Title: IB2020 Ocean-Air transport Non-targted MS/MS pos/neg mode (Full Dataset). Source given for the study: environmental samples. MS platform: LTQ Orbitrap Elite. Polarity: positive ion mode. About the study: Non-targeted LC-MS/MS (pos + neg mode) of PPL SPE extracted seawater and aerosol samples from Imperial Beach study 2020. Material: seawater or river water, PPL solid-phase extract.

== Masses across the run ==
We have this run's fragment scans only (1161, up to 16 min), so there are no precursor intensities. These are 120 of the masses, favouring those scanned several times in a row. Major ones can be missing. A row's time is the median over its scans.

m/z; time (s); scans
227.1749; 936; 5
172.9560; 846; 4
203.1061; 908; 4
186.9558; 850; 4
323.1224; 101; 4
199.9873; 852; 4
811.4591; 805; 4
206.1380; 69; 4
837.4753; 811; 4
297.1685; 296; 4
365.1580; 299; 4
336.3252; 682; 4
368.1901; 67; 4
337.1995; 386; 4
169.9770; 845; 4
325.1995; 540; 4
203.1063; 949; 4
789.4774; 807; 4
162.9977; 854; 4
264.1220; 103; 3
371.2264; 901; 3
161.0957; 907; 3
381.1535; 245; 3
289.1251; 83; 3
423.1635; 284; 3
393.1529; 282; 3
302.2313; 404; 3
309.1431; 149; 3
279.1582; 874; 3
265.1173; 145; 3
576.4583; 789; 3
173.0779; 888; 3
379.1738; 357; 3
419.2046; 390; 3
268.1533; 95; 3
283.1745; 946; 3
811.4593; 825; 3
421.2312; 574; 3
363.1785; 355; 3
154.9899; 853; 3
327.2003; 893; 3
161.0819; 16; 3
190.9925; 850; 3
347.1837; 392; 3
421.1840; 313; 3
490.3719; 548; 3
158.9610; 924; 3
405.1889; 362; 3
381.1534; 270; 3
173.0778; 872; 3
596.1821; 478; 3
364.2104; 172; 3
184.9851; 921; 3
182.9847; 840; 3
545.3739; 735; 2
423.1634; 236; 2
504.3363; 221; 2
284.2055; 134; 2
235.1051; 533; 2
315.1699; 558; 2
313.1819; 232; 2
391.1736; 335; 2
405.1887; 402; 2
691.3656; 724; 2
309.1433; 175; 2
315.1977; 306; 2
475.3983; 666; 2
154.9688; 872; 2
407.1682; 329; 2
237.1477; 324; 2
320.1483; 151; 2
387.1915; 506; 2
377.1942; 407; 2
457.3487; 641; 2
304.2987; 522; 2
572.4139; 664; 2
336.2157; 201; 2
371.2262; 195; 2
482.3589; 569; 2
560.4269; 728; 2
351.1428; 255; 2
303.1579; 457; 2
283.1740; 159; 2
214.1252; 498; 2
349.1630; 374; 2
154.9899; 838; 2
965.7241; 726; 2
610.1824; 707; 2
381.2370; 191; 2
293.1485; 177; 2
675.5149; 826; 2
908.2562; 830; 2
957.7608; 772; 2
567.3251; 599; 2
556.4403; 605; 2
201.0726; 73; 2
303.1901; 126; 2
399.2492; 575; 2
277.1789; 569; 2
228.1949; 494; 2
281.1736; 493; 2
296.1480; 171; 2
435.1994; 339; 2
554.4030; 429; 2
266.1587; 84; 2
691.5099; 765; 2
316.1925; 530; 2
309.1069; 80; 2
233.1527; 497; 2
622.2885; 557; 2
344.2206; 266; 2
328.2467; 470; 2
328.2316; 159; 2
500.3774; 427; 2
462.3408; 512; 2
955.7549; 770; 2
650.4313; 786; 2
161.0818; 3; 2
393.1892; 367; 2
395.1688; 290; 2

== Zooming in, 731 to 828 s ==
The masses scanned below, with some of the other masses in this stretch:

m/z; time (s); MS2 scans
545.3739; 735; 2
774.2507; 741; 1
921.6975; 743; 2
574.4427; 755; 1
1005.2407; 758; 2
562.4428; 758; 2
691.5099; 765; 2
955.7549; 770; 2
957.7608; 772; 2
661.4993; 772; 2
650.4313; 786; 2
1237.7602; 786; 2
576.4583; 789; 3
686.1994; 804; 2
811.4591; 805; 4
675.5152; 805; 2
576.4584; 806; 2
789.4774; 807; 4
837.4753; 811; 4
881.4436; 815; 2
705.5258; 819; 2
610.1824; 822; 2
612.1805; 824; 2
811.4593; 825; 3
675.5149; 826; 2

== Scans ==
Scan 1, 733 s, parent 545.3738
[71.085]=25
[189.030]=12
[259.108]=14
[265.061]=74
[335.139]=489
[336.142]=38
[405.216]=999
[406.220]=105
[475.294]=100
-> Ion C33H54O4P+, likely [M+H]+ of C33H53O4P; structure open.
Fragment ions: 265.061 = C13H14O4P+; 335.139 = C18H24O4P+; 405.216 = C23H34O4P+; 475.294 = C28H44O4P+
Structure candidates for C33H53O4P [M+H]+, most likely first: 17% CCC(C)(C)c1ccc(OP(=O)(OC)Oc2ccc(C(C)(C)CC)cc2C(C)(C)CC)c(C(C)(C)CC)c1 (in silico); 83% not listed

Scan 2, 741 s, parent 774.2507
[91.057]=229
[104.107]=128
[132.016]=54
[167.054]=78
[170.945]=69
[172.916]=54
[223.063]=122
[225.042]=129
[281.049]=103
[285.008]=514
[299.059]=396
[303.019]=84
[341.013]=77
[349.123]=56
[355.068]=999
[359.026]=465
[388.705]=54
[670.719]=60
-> Small ions: 104.107 C5H14NO+. No confident formula. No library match.

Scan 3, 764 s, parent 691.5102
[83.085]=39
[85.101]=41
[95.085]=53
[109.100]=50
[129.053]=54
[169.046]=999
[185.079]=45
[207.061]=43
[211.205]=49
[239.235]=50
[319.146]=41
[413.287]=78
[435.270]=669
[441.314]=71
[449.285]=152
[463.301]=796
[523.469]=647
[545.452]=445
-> Mass differences fit C6H10O4 to 545.452. Small ions: 95.085 C7H11+. Candidate ion formulas, none certain: C39H72NaO8+, score 0.11. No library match.

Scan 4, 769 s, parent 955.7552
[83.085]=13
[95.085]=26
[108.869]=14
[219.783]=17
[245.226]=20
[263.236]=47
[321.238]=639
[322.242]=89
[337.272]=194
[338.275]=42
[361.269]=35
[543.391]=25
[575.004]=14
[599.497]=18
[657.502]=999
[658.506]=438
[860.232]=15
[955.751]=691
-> Best ion formula, uncertain: C57H104NaO9+.
Fragment ions: 263.236 = C18H31O+; 321.238 = C18H34NaO3+; 337.272 = C21H37O3+; 657.502 = C39H70NaO6+; 955.751 = C57H104NaO9+ precursor

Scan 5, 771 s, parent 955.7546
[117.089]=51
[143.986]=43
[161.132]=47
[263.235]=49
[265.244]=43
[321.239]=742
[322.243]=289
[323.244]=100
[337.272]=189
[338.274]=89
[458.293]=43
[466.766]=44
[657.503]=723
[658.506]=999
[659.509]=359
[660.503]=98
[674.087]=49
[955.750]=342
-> Best ion formula, uncertain: C57H104NaO9+. This spectrum alone may not be enough to confirm it.

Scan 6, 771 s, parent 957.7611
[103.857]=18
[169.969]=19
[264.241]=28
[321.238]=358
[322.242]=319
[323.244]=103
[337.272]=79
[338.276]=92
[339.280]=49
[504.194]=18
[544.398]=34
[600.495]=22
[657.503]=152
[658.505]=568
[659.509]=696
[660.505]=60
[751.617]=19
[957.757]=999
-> Best ion formula, uncertain: C57H104NaO9+. What was isolated is the M+2 isotope of that ion.

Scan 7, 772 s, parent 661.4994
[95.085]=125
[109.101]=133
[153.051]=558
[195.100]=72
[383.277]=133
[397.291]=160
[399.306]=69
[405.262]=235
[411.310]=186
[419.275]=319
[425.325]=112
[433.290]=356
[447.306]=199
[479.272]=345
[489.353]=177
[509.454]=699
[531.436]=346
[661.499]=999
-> Small ions: 109.101 C8H13+, 95.085 C7H11+. No confident formula. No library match.

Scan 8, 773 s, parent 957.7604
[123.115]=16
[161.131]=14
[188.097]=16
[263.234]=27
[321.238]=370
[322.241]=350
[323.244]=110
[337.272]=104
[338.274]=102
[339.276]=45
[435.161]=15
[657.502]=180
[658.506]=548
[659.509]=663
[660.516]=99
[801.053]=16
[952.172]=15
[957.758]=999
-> Best ion formula, uncertain: C57H104NaO9+. What was isolated is the M+2 isotope of that ion.

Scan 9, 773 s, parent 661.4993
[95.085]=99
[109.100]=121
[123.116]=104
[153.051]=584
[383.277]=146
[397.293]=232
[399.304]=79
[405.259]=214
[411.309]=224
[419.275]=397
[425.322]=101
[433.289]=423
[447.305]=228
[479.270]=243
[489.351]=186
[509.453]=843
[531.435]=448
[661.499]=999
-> Small ions: 123.116 C9H15+, 109.100 C8H13+, 95.085 C7H11+. Candidate ion formulas, none certain: C38H70NaO7+, score 0.16. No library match.

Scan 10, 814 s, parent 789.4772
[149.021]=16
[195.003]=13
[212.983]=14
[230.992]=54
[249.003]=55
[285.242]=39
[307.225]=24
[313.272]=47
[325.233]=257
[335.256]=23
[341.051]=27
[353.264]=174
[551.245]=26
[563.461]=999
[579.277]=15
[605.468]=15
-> Tentatively the lipid SQDG 30:0 (C39H74O12S, [M+Na]+).
Fragment ions: 249.003 = C6H10NaO7S+; 313.272 = C19H37O3+; 325.233 = C17H34NaO4+; 353.264 = C19H38NaO4+; 563.461 = C33H64NaO5+

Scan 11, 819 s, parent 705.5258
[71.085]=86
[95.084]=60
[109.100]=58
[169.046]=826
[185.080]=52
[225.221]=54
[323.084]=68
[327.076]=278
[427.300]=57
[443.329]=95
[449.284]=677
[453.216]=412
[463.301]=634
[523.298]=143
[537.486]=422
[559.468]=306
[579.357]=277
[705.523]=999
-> Mass differences fit C6H10O4 to 559.468. Small ions: 95.084 C7H11+, 71.085 C5H11+. Candidate ion formulas, none certain: C40H74NaO8+, score 0.09. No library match.

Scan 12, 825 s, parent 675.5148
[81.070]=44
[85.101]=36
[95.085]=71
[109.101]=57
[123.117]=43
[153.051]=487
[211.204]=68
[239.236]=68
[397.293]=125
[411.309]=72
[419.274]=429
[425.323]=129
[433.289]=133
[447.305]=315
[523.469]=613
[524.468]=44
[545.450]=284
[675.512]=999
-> Ion C39H72NaO7+, likely [M+Na]+ of C39H72O7; structure open. Class: Glycerolipids.
Fragment ions: 81.070 = C6H9+; 85.101 = C6H13+; 95.085 = C7H11+; 109.101 = C8H13+; 123.117 = C9H15+; 153.051 = C6H10NaO3+; 211.204 = C14H27O+; 239.236 = C16H31O+; 397.293 = C23H41O5+; 411.309 = C24H43O5+; 419.274 = C23H40NaO5+; 433.289 = C24H42NaO5+; 447.305 = C25H44NaO5+; 545.450 = C33H62NaO4+; 675.512 = C39H72NaO7+ precursor

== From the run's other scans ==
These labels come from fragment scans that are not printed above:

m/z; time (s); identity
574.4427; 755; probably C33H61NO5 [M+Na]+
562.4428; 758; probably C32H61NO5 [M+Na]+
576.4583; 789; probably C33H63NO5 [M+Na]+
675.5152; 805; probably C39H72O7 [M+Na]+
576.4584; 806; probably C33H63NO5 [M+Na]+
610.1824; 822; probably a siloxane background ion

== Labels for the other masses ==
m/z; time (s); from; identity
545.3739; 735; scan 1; probably C33H53O4P [M+H]+
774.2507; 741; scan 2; unknown
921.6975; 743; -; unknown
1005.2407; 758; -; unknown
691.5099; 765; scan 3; unknown
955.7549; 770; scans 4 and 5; tentatively C57H104NaO9+
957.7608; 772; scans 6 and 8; perhaps an isotope peak of C57H104NaO9+
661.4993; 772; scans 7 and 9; unknown
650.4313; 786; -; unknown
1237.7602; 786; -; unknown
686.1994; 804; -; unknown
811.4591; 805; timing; probably [M+2Na-H]+ of the molecule that gives 789.4774 (tentatively SQDG 30:0)
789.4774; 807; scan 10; tentatively SQDG 30:0, C39H74O12S [M+Na]+
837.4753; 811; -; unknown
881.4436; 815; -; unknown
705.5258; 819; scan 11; unknown
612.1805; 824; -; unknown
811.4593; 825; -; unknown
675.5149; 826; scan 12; probably C39H72O7 [M+Na]+

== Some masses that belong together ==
- At 807 s, 2 masses probably come from one molecule, tentatively SQDG 30:0 (C39H74O12S): 789.4774 [M+Na]+ and 811.4591 [M+2Na-H]+.